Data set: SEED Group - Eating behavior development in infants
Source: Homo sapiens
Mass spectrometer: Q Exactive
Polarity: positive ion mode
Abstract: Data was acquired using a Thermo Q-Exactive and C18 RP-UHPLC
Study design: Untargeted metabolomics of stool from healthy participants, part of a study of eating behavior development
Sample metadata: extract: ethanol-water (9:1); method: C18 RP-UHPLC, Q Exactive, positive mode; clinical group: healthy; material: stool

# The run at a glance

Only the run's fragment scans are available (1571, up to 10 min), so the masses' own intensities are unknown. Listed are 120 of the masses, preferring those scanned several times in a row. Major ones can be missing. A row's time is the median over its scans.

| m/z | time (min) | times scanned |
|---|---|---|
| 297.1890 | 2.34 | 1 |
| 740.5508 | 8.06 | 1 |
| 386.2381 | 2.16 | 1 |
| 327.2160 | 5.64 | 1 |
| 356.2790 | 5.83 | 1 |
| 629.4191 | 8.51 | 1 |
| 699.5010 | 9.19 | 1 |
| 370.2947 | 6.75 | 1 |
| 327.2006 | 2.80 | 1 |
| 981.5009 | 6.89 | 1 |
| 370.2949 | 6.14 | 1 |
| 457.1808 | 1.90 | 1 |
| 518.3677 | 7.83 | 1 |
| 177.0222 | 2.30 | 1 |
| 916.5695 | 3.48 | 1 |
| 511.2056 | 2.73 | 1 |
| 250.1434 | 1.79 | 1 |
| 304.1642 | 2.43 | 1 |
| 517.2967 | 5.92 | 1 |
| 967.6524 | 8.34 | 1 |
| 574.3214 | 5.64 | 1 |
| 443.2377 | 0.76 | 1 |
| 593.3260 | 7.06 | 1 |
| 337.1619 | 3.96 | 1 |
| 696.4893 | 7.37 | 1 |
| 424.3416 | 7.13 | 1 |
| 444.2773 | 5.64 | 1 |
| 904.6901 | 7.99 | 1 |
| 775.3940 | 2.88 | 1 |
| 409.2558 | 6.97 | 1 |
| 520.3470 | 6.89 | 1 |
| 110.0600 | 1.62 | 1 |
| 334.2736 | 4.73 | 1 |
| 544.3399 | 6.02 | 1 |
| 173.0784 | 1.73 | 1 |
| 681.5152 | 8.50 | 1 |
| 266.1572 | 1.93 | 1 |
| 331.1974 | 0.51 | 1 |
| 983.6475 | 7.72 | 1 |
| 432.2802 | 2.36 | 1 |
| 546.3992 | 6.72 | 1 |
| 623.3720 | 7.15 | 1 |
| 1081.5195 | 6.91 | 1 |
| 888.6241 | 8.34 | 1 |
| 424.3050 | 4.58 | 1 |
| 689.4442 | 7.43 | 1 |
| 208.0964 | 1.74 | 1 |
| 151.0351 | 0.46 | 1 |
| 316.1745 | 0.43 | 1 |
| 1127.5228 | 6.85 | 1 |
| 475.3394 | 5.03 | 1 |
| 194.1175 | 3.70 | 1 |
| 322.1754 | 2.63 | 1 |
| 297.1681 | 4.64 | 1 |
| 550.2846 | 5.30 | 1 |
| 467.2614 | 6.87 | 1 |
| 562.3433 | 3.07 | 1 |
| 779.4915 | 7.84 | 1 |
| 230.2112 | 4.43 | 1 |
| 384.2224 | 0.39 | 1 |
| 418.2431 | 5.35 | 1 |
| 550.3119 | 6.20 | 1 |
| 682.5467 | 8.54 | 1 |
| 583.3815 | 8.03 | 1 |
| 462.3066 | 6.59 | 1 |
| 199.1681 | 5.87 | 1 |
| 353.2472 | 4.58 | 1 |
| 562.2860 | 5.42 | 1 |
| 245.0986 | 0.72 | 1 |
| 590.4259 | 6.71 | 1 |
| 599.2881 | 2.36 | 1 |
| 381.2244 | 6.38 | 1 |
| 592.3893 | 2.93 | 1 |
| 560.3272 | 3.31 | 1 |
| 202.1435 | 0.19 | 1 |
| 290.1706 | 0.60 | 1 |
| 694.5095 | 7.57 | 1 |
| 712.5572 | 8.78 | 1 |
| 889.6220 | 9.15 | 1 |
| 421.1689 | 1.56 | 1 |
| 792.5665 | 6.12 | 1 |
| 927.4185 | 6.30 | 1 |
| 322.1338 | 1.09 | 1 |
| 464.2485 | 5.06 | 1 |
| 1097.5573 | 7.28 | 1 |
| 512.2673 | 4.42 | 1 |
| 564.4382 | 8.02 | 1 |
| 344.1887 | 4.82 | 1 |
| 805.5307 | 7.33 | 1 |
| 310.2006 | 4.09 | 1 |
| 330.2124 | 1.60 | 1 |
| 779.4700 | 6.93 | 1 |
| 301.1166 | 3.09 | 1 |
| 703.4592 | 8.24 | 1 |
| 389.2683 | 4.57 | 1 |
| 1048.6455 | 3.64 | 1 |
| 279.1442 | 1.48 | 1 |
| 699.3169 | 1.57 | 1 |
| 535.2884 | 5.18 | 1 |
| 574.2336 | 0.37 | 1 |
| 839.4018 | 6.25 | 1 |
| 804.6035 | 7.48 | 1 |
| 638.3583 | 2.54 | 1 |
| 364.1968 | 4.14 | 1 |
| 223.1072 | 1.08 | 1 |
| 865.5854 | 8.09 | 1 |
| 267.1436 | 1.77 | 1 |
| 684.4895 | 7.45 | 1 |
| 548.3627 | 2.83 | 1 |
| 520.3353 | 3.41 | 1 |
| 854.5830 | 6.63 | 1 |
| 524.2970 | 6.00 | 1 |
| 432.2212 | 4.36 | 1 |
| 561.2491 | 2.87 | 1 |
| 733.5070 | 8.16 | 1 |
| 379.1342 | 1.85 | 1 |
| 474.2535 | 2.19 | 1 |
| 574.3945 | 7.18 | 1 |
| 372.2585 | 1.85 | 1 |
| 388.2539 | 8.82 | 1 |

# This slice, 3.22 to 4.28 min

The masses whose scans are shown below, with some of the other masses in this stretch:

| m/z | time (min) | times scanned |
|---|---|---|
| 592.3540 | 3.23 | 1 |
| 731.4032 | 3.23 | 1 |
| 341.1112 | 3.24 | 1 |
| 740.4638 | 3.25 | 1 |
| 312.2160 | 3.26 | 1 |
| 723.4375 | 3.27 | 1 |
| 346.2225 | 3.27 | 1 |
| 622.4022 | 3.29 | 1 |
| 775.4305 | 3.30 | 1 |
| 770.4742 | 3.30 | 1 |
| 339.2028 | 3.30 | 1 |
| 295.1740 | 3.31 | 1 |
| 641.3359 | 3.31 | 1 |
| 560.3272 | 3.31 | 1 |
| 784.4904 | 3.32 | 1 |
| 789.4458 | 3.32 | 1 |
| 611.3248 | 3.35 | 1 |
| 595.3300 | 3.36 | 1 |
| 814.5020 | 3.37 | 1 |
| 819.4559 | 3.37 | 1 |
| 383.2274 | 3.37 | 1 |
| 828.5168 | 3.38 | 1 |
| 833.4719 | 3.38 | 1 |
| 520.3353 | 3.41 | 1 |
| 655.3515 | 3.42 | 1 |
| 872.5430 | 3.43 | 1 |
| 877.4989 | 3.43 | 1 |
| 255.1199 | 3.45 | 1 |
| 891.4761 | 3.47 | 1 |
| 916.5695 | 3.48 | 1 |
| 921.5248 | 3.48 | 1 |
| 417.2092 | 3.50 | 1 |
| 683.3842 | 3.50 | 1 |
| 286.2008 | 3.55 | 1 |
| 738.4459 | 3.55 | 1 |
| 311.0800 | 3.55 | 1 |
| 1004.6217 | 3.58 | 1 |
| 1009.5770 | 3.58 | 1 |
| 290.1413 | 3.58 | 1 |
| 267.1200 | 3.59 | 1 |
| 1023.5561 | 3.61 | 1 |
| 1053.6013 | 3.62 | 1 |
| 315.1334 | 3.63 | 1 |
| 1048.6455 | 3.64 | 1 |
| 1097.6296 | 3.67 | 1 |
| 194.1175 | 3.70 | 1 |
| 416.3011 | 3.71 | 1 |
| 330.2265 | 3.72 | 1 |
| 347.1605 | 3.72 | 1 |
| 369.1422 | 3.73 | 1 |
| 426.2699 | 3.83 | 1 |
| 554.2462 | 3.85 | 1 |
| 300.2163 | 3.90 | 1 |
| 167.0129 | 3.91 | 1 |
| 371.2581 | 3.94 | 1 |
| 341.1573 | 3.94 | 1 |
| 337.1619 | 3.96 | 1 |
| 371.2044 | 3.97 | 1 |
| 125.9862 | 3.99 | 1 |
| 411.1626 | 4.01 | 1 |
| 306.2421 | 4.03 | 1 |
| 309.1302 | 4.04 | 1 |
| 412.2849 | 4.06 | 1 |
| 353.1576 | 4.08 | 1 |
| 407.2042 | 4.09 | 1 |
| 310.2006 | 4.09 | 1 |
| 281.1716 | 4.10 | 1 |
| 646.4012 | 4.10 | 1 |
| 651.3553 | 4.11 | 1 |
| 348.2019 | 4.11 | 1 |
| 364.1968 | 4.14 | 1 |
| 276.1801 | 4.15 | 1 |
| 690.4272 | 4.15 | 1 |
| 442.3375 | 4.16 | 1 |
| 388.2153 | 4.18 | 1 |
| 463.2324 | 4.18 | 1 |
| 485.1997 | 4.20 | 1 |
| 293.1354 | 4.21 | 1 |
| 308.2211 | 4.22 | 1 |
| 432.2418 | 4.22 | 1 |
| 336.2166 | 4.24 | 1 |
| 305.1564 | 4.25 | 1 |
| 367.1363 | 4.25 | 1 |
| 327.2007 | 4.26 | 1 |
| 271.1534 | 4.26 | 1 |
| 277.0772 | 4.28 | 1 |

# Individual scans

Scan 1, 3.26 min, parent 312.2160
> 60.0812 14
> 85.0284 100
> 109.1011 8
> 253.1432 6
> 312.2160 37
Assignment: CAR 10:2, C17H29NO4, [M+H]+; acylcarnitine by its class-specific fragments. Double-bond position and branching are not determined.
Fragment ions: 60.0812 C3H10N+; 85.0284 C4H5O2+; 109.1011 C8H13+; 253.1432 C14H21O4+ loss of C3H9N; 312.2160 C17H30NO4+ precursor

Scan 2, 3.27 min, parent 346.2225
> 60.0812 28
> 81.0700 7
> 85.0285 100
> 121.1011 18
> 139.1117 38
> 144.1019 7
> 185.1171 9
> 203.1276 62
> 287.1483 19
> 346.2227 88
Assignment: Level 3: CAR 10:1;O2 | C17H31NO6 | [M+H]+.
Fragment ions: 60.0812 C3H10N+; 81.0700 C6H9+; 85.0285 C4H5O2+; 121.1011 C9H13+; 139.1117 C9H15O+; 144.1019 C7H14NO2+; 185.1171 C10H17O3+; 203.1276 C10H19O4+; 287.1483 C14H23O6+ loss of C3H9N; 346.2227 C17H32NO6+ precursor

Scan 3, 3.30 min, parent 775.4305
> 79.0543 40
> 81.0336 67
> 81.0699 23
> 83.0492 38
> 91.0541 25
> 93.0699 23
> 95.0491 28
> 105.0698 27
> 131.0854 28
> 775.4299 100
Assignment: Small ions: 131.0854 C10H11+, 105.0698 C8H9+, 95.0491 C6H7O+, 93.0699 C7H9+, 91.0541 C7H7+, 83.0492 C5H7O+, 81.0699 C6H9+, 81.0336 C5H5O+, 79.0543 C6H7+. Often a marker: 91.0541 (benzyl or tropylium); isomers are possible.

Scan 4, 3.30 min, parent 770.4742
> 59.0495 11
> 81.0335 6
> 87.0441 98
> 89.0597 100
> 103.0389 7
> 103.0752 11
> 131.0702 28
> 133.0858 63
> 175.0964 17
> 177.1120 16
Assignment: Ion formula probably C33H72NO18+. Confidence 0.62.
Fragment ions: 59.0495 C3H7O+; 81.0335 C5H5O+; 87.0441 C4H7O2+; 89.0597 C4H9O2+; 103.0389 C4H7O3+; 103.0752 C5H11O2+; 131.0702 C6H11O3+; 175.0964 C8H15O4+; 177.1120 C8H17O4+

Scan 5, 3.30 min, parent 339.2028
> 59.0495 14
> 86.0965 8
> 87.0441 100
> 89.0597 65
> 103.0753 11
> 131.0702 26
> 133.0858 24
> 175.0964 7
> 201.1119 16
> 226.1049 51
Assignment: C15H31O8+; most likely C15H30O8 as [M+H]+. No structure assigned. Confidence 0.89.
Structure candidates for C15H30O8 [M+H]+, most likely first: COCCOCCOCCOCCOCCOCCC(=O)OC (0.32); not listed (0.68)
Fragment ions: 59.0495 C3H7O+; 87.0441 C4H7O2+; 89.0597 C4H9O2+; 103.0753 C5H11O2+; 131.0702 C6H11O3+; 175.0964 C8H15O4+

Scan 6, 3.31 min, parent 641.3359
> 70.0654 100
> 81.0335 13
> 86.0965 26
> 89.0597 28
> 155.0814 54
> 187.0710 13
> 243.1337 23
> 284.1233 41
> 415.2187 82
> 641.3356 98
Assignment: Small ions: 155.0814 C7H11N2O2+, 89.0597 C4H9O2+, 86.0965 C5H12N+, 81.0335 C5H5O+, 70.0654 C4H8N+. Often a marker: 89.0597 (polyethylene glycol unit), 86.0965 (leucine or isoleucine immonium), 70.0654 (proline immonium); isomers are possible.

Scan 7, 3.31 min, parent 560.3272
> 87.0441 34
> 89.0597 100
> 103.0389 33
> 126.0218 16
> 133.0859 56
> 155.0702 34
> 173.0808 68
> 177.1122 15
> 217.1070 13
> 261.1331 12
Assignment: C24H50NO13+; most likely C24H46O13 as [M+NH4]+. No structure assigned. Confidence 0.98.
Structure candidates for C24H46O13 [M+NH4]+, most likely first: O=C(O)CCCCC(=O)OCCOCCOCCOCCOCCOCCOCCOCCOCCO (0.42); not listed (0.58)
Fragment ions: 87.0441 C4H7O2+; 89.0597 C4H9O2+; 103.0389 C4H7O3+; 155.0702 C8H11O3+; 173.0808 C8H13O4+; 177.1122 C8H17O4+; 217.1070 C10H17O5+; 261.1331 C12H21O6+

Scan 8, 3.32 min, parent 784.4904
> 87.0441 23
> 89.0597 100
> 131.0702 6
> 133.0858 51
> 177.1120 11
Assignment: Likely HO-PEG17-OH, OCCOCCOCCOCCOCCOCCOCCOCCOCCOCCOCCOCCOCCOCCOCCOCCOCCO (C34H70O18, [M+NH4]+). Confidence 0.87.
Structure candidates for C34H70O18 [M+NH4]+, most likely first: HO-PEG17-OH, OCCOCCOCCOCCOCCOCCOCCOCCOCCOCCOCCOCCOCCOCCOCCOCCOCCO (0.87); not listed (0.13)
Fragment ions: 87.0441 C4H7O2+; 89.0597 C4H9O2+; 131.0702 C6H11O3+; 177.1120 C8H17O4+

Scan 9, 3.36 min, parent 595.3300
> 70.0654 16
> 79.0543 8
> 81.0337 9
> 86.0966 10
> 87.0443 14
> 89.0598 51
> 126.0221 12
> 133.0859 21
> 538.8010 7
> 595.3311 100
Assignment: Small ions: 89.0598 C4H9O2+, 87.0443 C4H7O2+, 86.0966 C5H12N+, 81.0337 C5H5O+, 79.0543 C6H7+, 70.0654 C4H8N+. Often a marker: 89.0598 (polyethylene glycol unit), 86.0966 (leucine or isoleucine immonium), 70.0654 (proline immonium); isomers are possible.

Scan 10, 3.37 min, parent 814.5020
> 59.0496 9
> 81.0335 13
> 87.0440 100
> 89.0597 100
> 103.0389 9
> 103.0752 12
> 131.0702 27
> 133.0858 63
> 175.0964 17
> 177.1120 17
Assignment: C35H76NO19+; most likely C35H72O19 as [M+NH4]+. No structure assigned. This scan alone may not settle the call. Confidence 0.81.
Structure candidates for C35H72O19 [M+NH4]+, most likely first: OCCOCCOCCOCCOCCOCCOCCOCCOCCOCCOCCOCCOCCOCCOCCOCCOCC(O)CO (in silico) (0.06); OCCOCCOCCOCCOCC(COCCOCCOCCO)(COCCOCCOCCOCCO)COCCOCCOCCOCCO (0.04); not listed (0.90)
Fragment ions: 59.0496 C3H7O+; 81.0335 C5H5O+; 87.0440 C4H7O2+; 89.0597 C4H9O2+; 103.0389 C4H7O3+; 103.0752 C5H11O2+; 131.0702 C6H11O3+; 175.0964 C8H15O4+; 177.1120 C8H17O4+

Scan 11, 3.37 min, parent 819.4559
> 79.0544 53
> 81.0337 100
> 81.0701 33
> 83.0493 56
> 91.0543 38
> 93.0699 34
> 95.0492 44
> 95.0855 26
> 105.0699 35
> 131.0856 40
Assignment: Appears at about the same time as scan 10, and together they fit one molecule, C35H72O19, as [M+NH4]+ there and [M+Na]+ here. The ion is then C35H72NaO19+.
Fragment ions: 79.0544 C6H7+; 81.0337 C5H5O+; 81.0701 C6H9+; 83.0493 C5H7O+; 91.0543 C7H7+; 93.0699 C7H9+; 95.0492 C6H7O+; 95.0855 C7H11+; 105.0699 C8H9+; 131.0856 C10H11+

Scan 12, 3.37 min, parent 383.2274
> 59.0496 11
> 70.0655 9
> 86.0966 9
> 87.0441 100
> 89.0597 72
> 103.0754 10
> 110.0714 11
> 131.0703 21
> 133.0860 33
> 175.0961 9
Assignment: C17H35O9+; most likely C17H34O9 as [M+H]+. No structure assigned. Confidence 0.90.
Structure candidates for C17H34O9 [M+H]+, most likely first: COCCOCCOCCOCCOCCOCCOCCC(=O)OC (0.13); 2-methoxy-1,4,7,10,13,16,19,22-octaoxacyclotetracosane, COC1COCCOCCOCCOCCOCCOCCOCCO1 (0.06); not listed (0.81)
Fragment ions: 59.0496 C3H7O+; 87.0441 C4H7O2+; 89.0597 C4H9O2+; 103.0754 C5H11O2+; 131.0703 C6H11O3+; 175.0961 C8H15O4+

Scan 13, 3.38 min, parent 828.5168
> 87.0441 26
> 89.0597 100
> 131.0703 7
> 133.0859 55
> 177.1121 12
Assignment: Likely OCCOCCOCCOCCOCCOCCOCCOCCOCCOCCOCCOCCOCCOCCOCCOCCOCCOCCO (C36H74O19, [M+NH4]+). Confidence 0.70.
Structure candidates for C36H74O19 [M+NH4]+, most likely first: OCCOCCOCCOCCOCCOCCOCCOCCOCCOCCOCCOCCOCCOCCOCCOCCOCCOCCO (0.70); not listed (0.30)
Fragment ions: 87.0441 C4H7O2+; 89.0597 C4H9O2+; 131.0703 C6H11O3+; 177.1121 C8H17O4+

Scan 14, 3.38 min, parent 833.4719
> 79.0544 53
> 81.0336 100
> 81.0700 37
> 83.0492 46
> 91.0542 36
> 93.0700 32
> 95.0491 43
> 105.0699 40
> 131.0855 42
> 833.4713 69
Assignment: Comes out with scan 13, and the two masses fit one molecule, C36H74O19, as [M+NH4]+ there and [M+Na]+ here. Tentatively OCCOCCOCCOCCOCCOCCOCCOCCOCCOCCOCCOCCOCCOCCOCCOCCOCCOCCO (C36H74O19, [M+Na]+). Another ion of the same compound would help confirm this. Confidence 0.64.
Fragment ions: 79.0544 C6H7+; 81.0336 C5H5O+; 81.0700 C6H9+; 83.0492 C5H7O+; 91.0542 C7H7+; 93.0700 C7H9+; 95.0491 C6H7O+; 105.0699 C8H9+; 131.0855 C10H11+; 833.4713 C36H74NaO19+ precursor

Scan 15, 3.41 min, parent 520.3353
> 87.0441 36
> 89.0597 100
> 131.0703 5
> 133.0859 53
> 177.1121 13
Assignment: undecaethylene glycol, OCCOCCOCCOCCOCCOCCOCCOCCOCCOCCOCCO or a close isomer (C22H46O12, [M+NH4]+). Confidence 0.96. Class: Organooxygen compounds.
Structure candidates for C22H46O12 [M+NH4]+, most likely first: undecaethylene glycol, OCCOCCOCCOCCOCCOCCOCCOCCOCCOCCOCCO (0.48); not listed (0.52)
Fragment ions: 87.0441 C4H7O2+; 89.0597 C4H9O2+; 131.0703 C6H11O3+; 177.1121 C8H17O4+

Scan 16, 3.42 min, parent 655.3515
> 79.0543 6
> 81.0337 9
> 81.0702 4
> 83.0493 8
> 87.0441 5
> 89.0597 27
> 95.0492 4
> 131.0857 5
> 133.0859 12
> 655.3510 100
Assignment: C28H56NaO15+; most likely C28H56O15 as [M+Na]+. No structure assigned. Another ion of the same compound would help confirm this. Confidence 0.79.
Fragment ions: 79.0543 C6H7+; 81.0337 C5H5O+; 81.0702 C6H9+; 83.0493 C5H7O+; 87.0441 C4H7O2+; 89.0597 C4H9O2+; 95.0492 C6H7O+; 131.0857 C10H11+; 655.3510 C28H56NaO15+ precursor

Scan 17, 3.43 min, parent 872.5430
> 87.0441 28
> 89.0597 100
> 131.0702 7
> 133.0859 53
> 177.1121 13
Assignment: Likely OCCOCCOCCOCCOCCOCCOCCOCCOCCOCCOCCOCCOCCOCCOCCOCCOCCOCCOCCO (C38H78O20, [M+NH4]+). Confidence 0.73.
Structure candidates for C38H78O20 [M+NH4]+, most likely first: OCCOCCOCCOCCOCCOCCOCCOCCOCCOCCOCCOCCOCCOCCOCCOCCOCCOCCOCCO (0.73); not listed (0.27)
Fragment ions: 87.0441 C4H7O2+; 89.0597 C4H9O2+; 131.0702 C6H11O3+; 177.1121 C8H17O4+

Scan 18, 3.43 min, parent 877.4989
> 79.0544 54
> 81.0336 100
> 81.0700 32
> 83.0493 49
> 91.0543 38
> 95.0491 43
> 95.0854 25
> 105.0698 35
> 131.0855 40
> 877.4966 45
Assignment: Comes out with scan 17, and together they fit one molecule, C38H78O20, as [M+NH4]+ there and [M+Na]+ here. Without that clue: Ion formula probably C40H77O20+. Another ion of the same compound would help confirm this. Confidence 0.74.
Fragment ions: 79.0544 C6H7+; 81.0336 C5H5O+; 81.0700 C6H9+; 83.0493 C5H7O+; 91.0543 C7H7+; 95.0491 C6H7O+; 95.0854 C7H11+; 105.0698 C8H9+; 131.0855 C10H11+; 877.4966 C40H77O20+ precursor

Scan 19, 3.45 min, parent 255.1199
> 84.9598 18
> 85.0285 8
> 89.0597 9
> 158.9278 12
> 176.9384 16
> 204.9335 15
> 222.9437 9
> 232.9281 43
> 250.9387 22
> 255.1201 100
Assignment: Likely inorganic or metal-containing ion. Confidence 0.80.

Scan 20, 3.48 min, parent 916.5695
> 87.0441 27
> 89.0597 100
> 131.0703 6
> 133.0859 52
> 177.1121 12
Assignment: Likely OCCOCCOCCOCCOCCOCCOCCOCCOCCOCCOCCOCCOCCOCCOCCOCCOCCOCCOCCOCCO (C40H82O21, [M+NH4]+). Confidence 0.77.
Structure candidates for C40H82O21 [M+NH4]+, most likely first: OCCOCCOCCOCCOCCOCCOCCOCCOCCOCCOCCOCCOCCOCCOCCOCCOCCOCCOCCOCCO (0.77); not listed (0.23)
Fragment ions: 87.0441 C4H7O2+; 89.0597 C4H9O2+; 131.0703 C6H11O3+; 177.1121 C8H17O4+

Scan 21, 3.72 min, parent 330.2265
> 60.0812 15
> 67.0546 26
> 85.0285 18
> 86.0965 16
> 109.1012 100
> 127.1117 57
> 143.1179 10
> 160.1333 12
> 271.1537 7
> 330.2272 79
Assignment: C17H32NO5+; most likely C17H31NO5 as [M+H]+. No structure assigned. Confidence 0.89.
Fragment ions: 60.0812 C3H10N+; 67.0546 C5H7+; 85.0285 C4H5O2+; 86.0965 C5H12N+; 109.1012 C8H13+; 127.1117 C8H15O+; 160.1333 C8H18NO2+; 271.1537 C14H23O5+ loss of C3H9N; 330.2272 C17H32NO5+ precursor

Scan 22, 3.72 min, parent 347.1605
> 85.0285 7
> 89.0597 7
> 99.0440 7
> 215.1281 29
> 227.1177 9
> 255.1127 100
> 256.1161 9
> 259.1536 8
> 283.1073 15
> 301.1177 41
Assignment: C18H23N2O5+; most likely C18H22N2O5 as [M+H]+. No structure assigned. Confidence 0.81.
Fragment ions: 85.0285 C4H5O2+; 99.0440 C5H7O2+; 215.1281 C11H19O4+; 227.1177 C14H15N2O+; 255.1127 C15H15N2O2+ loss of C3H8O3; 283.1073 C16H15N2O3+; 301.1177 C16H17N2O4+ loss of C2H6O

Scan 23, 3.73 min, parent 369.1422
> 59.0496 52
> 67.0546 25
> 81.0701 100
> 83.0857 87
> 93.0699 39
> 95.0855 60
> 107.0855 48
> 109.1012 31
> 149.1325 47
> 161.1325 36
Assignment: Appears at about the same time as scan 22, and the two masses fit one molecule, C18H22N2O5, as [M+H]+ there and [M+Na]+ here. So this ion is probably C18H22N2NaO5+.
Fragment ions: 59.0496 C3H7O+; 67.0546 C5H7+; 81.0701 C6H9+; 83.0857 C6H11+; 93.0699 C7H9+; 95.0855 C7H11+; 107.0855 C8H11+; 109.1012 C8H13+; 149.1325 C11H17+; 161.1325 C12H17+

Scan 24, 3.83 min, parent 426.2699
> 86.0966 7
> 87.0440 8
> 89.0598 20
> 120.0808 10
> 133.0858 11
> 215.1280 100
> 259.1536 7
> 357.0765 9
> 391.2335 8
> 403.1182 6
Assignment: C19H40NO9+; most likely C19H36O9 as [M+NH4]+. No structure assigned. This scan alone may not settle the call. Confidence 0.81.
Structure candidates for C19H36O9 [M+NH4]+, most likely first: O=C(O)CCCCCCCC(=O)OCCOCCOCCOCCOCCO (in silico) (0.11); not listed (0.89)
Fragment ions: 87.0440 C4H7O2+; 89.0598 C4H9O2+; 215.1280 C11H19O4+; 391.2335 C19H35O8+ loss of H2O + NH3

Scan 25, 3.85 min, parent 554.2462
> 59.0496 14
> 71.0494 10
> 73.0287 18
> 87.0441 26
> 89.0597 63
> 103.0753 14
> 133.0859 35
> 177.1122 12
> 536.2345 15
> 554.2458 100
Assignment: Candidate ion formulas, none certain: C27H37N3NaO8+ 0.56. The first would be C27H37N3O8 as [M+Na]+. If C27H37N3NaO8+: assigned ions: 536.2345 C27H35N3NaO7+, 103.0753 C5H11O2+, 87.0441 C4H7O2+, 73.0287 C3H5O2+, 71.0494 C4H7O+, 59.0496 C3H7O+.

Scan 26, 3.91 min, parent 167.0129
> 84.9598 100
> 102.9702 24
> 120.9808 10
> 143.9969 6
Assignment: Likely inorganic or metal-containing ion. Confidence 0.80.

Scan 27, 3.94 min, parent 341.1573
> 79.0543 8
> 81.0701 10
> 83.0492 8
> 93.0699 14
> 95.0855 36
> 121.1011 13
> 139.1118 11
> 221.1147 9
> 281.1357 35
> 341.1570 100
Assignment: Precursor loses C2H4O2 to 281.1357. Small ions: 139.1118 C9H15O+, 121.1011 C9H13+, 95.0855 C7H11+, 93.0699 C7H9+, 83.0492 C5H7O+, 81.0701 C6H9+, 79.0543 C6H7+.

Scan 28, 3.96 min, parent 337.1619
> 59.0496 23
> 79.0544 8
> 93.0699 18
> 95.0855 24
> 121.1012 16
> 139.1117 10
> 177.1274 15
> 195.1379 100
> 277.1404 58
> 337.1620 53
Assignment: C16H26NaO6+; most likely C16H26O6 as [M+Na]+. No structure assigned. Confidence 0.89.
Fragment ions: 59.0496 C3H7O+; 79.0544 C6H7+; 93.0699 C7H9+; 95.0855 C7H11+; 121.1012 C9H13+; 139.1117 C9H15O+; 177.1274 C12H17O+; 195.1379 C12H19O2+; 277.1404 C14H22NaO4+ loss of C2H4O2; 337.1620 C16H26NaO6+ precursor

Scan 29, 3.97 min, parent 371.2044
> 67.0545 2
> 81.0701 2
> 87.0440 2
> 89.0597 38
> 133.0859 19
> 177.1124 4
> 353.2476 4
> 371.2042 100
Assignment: Ion formula probably C22H28NO4+. What was isolated is the M+1 isotope of that ion. Confidence 0.68.

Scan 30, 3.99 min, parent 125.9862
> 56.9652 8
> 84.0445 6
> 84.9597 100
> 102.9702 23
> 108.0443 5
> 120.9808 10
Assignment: Probably not a sample metabolite as such: calcium adduct ion, CaC3H4NO2+. Confidence 0.65.

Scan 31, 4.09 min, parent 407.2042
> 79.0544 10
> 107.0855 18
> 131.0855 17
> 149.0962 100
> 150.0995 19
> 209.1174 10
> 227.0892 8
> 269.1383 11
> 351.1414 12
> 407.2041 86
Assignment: C20H32NaO7+; most likely C20H32O7 as [M+Na]+. No structure assigned. Confidence 0.76.
Fragment ions: 79.0544 C6H7+; 107.0855 C8H11+; 131.0855 C10H11+; 149.0962 C10H13O+; 209.1174 C12H17O3+; 227.0892 C9H16NaO5+; 269.1383 C14H21O5+; 351.1414 C16H24NaO7+ loss of C4H8; 407.2041 C20H32NaO7+ precursor

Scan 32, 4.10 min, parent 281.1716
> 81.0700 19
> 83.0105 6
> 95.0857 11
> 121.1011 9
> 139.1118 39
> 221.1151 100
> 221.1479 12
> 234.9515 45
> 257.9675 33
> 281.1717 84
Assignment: C14H26NaO4+; most likely C14H26O4 as [M+Na]+. No structure assigned. Confidence 0.86.
Fragment ions: 81.0700 C6H9+; 83.0105 C2H4NaO2+; 95.0857 C7H11+; 121.1011 C9H13+; 139.1118 C9H15O+; 221.1151 C11H18NaO3+ loss of C3H8O; 281.1717 C14H26NaO4+ precursor

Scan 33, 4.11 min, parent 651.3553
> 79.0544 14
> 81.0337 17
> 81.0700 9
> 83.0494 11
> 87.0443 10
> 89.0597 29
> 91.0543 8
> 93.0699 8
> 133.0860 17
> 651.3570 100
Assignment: C29H56NaO14+; most likely C29H56O14 as [M+Na]+. No structure assigned. Another ion of the same compound would help confirm this. Confidence 0.81.
Fragment ions: 79.0544 C6H7+; 81.0337 C5H5O+; 81.0700 C6H9+; 83.0494 C5H7O+; 87.0443 C4H7O2+; 89.0597 C4H9O2+; 91.0543 C7H7+; 93.0699 C7H9+; 651.3570 C29H56NaO14+ precursor

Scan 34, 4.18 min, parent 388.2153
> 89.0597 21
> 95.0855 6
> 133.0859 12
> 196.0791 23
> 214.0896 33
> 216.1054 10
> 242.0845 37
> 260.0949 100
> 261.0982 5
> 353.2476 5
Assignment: Ion formula probably C19H34NO5S+. Confidence 0.84.
Structure candidates for C19H30O5S [M+NH4]+, most likely first: epiandrosterone sulfate, CC12CCC3C(CCC4CC(OS(=O)(=O)O)CCC43C)C1CCC2=O (0.10); not listed (0.90)
Fragment ions: 95.0855 C7H11+; 196.0791 C10H14NOS+; 214.0896 C10H16NO2S+; 216.1054 C10H18NO2S+; 242.0845 C11H16NO3S+; 260.0949 C11H18NO4S+

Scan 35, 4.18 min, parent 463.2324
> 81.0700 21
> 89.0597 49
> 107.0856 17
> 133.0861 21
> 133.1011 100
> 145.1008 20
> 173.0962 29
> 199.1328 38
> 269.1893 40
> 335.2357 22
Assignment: C25H35O8+; most likely C25H34O8 as [M+H]+. No structure assigned. Confidence 0.79.
Structure candidates for C25H34O8 [M+H]+, most likely first: 6-dehydrotestosterone 17-glucosiduronic acid, CC12CCC(=O)C=C1C=CC1C2CCC2(C)C(OC3OC(C(=O)O)C(O)C(O)C3O)CCC12 (0.47); CC(=O)OC1CCC2C3CCC4=CC(=O)CCC4(C)C3C(OC(=O)CCOC(=O)O)CC12C (0.05); CC12CCC3C(CC=C4C=C(OC5OC(C(=O)O)C(O)C(O)C5O)CCC43C)C1CCC2=O (0.04); not listed (0.44)
Fragment ions: 81.0700 C6H9+; 89.0597 C4H9O2+; 107.0856 C8H11+; 145.1008 C11H13+; 173.0962 C12H13O+; 199.1328 C11H19O3+; 269.1893 C19H25O+

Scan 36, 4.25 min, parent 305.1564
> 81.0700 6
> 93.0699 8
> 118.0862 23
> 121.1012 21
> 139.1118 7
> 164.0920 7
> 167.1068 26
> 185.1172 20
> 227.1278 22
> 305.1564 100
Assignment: Tentatively Hexaethylene glycol, OCCOCCOCCOCCOCCOCCO (C12H26O7, [M+Na]+). Another ion of the same compound would help confirm this. Confidence 0.52.
Fragment ions: 81.0700 C6H9+; 93.0699 C7H9+; 121.1012 C9H13+; 139.1118 C9H15O+; 167.1068 C10H15O2+; 185.1172 C10H17O3+; 227.1278 C12H19O4+; 305.1564 C12H26NaO7+ precursor

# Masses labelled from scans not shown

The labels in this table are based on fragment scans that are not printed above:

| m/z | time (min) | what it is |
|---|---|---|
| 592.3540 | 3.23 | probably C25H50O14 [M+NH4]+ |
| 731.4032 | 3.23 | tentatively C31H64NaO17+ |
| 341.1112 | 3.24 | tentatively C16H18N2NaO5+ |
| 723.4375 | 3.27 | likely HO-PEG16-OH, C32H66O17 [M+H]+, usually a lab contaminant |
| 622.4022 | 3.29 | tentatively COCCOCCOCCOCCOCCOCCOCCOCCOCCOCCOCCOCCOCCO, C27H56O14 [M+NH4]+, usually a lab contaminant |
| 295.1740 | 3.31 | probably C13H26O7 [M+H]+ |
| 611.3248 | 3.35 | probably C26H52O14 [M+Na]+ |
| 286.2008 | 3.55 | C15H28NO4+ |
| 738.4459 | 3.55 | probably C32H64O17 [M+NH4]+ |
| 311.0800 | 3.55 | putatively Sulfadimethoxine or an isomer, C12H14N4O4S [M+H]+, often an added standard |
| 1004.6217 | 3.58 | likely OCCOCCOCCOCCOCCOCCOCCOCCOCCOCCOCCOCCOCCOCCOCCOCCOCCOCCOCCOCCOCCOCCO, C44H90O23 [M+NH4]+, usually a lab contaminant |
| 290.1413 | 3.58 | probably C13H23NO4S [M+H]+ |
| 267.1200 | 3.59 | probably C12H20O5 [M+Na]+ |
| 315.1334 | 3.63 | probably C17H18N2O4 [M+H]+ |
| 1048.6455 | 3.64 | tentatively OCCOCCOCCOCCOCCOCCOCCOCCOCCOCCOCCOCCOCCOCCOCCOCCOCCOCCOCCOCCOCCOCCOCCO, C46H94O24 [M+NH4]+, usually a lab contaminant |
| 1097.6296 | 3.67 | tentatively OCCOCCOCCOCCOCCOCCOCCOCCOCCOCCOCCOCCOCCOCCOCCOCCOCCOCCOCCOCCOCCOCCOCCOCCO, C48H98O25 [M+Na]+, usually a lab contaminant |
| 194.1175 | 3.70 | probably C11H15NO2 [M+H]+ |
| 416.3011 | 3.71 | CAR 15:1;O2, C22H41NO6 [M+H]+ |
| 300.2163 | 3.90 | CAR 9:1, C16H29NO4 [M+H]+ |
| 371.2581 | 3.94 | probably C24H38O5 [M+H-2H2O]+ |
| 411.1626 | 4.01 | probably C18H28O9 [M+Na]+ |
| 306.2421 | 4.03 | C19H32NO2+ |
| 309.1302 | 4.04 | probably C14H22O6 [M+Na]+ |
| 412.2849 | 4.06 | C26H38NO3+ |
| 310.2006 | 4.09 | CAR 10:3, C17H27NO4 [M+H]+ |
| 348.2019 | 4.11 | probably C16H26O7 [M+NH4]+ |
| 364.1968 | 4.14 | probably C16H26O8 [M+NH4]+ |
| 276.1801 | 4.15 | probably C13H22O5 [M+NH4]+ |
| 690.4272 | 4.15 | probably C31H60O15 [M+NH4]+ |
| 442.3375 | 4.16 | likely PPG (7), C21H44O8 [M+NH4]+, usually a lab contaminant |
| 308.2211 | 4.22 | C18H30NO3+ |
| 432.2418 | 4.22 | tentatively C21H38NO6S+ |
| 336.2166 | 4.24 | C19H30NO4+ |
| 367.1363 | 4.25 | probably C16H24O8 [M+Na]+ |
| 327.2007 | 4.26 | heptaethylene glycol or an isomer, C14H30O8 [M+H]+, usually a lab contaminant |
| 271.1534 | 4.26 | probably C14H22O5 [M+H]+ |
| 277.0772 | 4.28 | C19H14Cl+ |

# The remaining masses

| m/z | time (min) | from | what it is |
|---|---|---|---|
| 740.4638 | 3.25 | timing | probably [M+NH4]+ of the molecule that gives 723.4375 (likely HO-PEG16-OH), usually a lab contaminant |
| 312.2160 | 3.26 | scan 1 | CAR 10:2, C17H29NO4 [M+H]+ |
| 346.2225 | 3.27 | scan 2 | CAR 10:1;O2, C17H31NO6 [M+H]+ |
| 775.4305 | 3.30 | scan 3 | no label |
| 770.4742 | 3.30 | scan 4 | tentatively C33H72NO18+ |
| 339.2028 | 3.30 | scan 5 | probably C15H30O8 [M+H]+ |
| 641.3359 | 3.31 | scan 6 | no label |
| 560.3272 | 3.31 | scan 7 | probably C24H46O13 [M+NH4]+ |
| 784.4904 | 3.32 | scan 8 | likely HO-PEG17-OH, C34H70O18 [M+NH4]+, usually a lab contaminant |
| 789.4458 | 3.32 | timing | probably [M+Na]+ of the molecule that gives 784.4904 (likely HO-PEG17-OH), usually a lab contaminant |
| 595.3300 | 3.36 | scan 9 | no label |
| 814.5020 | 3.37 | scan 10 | probably C35H72O19 [M+NH4]+ |
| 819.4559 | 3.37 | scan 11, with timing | probably [M+Na]+ of the molecule that gives 814.5020 (C35H72O19) |
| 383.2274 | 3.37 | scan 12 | probably C17H34O9 [M+H]+ |
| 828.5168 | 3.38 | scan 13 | likely OCCOCCOCCOCCOCCOCCOCCOCCOCCOCCOCCOCCOCCOCCOCCOCCOCCOCCO, C36H74O19 [M+NH4]+, usually a lab contaminant |
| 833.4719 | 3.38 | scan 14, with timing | probably [M+Na]+ of the molecule that gives 828.5168 (C36H74O19), usually a lab contaminant |
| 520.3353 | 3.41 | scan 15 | undecaethylene glycol or an isomer, C22H46O12 [M+NH4]+, usually a lab contaminant |
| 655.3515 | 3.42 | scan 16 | probably C28H56O15 [M+Na]+ |
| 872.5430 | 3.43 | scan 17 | likely OCCOCCOCCOCCOCCOCCOCCOCCOCCOCCOCCOCCOCCOCCOCCOCCOCCOCCOCCO, C38H78O20 [M+NH4]+, usually a lab contaminant |
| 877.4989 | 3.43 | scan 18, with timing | tentatively C40H77O20+, though it may just be [M+Na]+ of the molecule that gives 872.5430 (C38H78O20), usually a lab contaminant |
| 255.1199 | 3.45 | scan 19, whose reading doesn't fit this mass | no label |
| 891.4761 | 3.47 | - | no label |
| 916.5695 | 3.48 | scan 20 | likely OCCOCCOCCOCCOCCOCCOCCOCCOCCOCCOCCOCCOCCOCCOCCOCCOCCOCCOCCOCCO, C40H82O21 [M+NH4]+, usually a lab contaminant |
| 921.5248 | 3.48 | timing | probably [M+Na]+ of the molecule that gives 916.5695 (C40H82O21), usually a lab contaminant |
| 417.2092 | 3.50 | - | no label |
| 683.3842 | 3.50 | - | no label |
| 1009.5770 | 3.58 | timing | probably [M+Na]+ of the molecule that gives 1004.6217 (C44H90O23), usually a lab contaminant |
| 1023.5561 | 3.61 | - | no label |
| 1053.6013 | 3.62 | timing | probably [M+Na]+ of the molecule that gives 1048.6455 (C46H94O24), usually a lab contaminant |
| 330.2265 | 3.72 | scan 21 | probably C17H31NO5 [M+H]+ |
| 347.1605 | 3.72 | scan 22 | probably C18H22N2O5 [M+H]+ |
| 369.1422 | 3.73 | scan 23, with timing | probably [M+Na]+ of the molecule that gives 347.1605 (C18H22N2O5) |
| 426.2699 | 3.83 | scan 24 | probably C19H36O9 [M+NH4]+ |
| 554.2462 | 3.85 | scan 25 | no label |
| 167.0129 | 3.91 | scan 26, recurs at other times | probably an inorganic or metal-containing ion (perhaps background, or a peak's tail) |
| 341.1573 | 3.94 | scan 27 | no label |
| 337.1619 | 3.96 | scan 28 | probably C16H26O6 [M+Na]+ |
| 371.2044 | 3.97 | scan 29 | perhaps an isotope peak of C22H28NO4+ |
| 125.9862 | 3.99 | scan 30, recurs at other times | probably a calcium adduct ion (perhaps background, or a peak's tail) |
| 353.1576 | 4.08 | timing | probably [M+Na]+ of the molecule that gives 348.2019 (C16H26O7) |
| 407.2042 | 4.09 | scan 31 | probably C20H32O7 [M+Na]+ |
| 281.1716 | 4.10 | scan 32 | probably C14H26O4 [M+Na]+ |
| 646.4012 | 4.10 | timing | probably [M+NH4]+ of the molecule that gives 651.3553 (C29H56O14) |
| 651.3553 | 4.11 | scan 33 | probably C29H56O14 [M+Na]+ |
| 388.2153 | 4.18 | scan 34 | tentatively C19H34NO5S+ |
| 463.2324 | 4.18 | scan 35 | probably C25H34O8 [M+H]+ |
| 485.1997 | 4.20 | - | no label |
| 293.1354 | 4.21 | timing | probably [M+Na]+ of the molecule that gives 271.1534 (C14H22O5) |
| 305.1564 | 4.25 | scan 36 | tentatively Hexaethylene glycol, C12H26O7 [M+Na]+, usually a lab contaminant |

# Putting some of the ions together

- At 3.27 min, 2 masses probably come from one molecule, likely HO-PEG16-OH (C32H66O17), usually a lab contaminant: 723.4375 [M+H]+ and 740.4638 [M+NH4]+.
- At 3.32 min, 2 masses probably come from one molecule, likely HO-PEG17-OH (C34H70O18), usually a lab contaminant: 784.4904 [M+NH4]+ and 789.4458 [M+Na]+.
- At 3.37 min, 2 masses probably come from one molecule, C35H72O19: 814.5020 [M+NH4]+ and 819.4559 [M+Na]+.
- At 3.38 min, 2 masses probably come from one molecule, likely OCCOCCOCCOCCOCCOCCOCCOCCOCCOCCOCCOCCOCCOCCOCCOCCOCCOCCO (C36H74O19), usually a lab contaminant: 828.5168 [M+NH4]+ and 833.4719 [M+Na]+.
- At 3.48 min, 2 masses probably come from one molecule, likely OCCOCCOCCOCCOCCOCCOCCOCCOCCOCCOCCOCCOCCOCCOCCOCCOCCOCCOCCOCCO (C40H82O21), usually a lab contaminant: 916.5695 [M+NH4]+ and 921.5248 [M+Na]+.
- At 3.58 min, 2 masses probably come from one molecule, likely OCCOCCOCCOCCOCCOCCOCCOCCOCCOCCOCCOCCOCCOCCOCCOCCOCCOCCOCCOCCOCCOCCO (C44H90O23), usually a lab contaminant: 1004.6217 [M+NH4]+ and 1009.5770 [M+Na]+.
- At 3.64 min, 2 masses probably come from one molecule, tentatively OCCOCCOCCOCCOCCOCCOCCOCCOCCOCCOCCOCCOCCOCCOCCOCCOCCOCCOCCOCCOCCOCCOCCO (C46H94O24), usually a lab contaminant: 1048.6455 [M+NH4]+ and 1053.6013 [M+Na]+.
- At 3.72 min, 2 masses probably come from one molecule, C18H22N2O5: 347.1605 [M+H]+ and 369.1422 [M+Na]+.
- At 4.11 min, 2 masses probably come from one molecule, C29H56O14: 651.3553 [M+Na]+ and 646.4012 [M+NH4]+.
- At 4.11 min, 2 masses probably come from one molecule, C16H26O7: 348.2019 [M+NH4]+ and 353.1576 [M+Na]+.
- At 4.26 min, 2 masses probably come from one molecule, C14H22O5: 271.1534 [M+H]+ and 293.1354 [M+Na]+.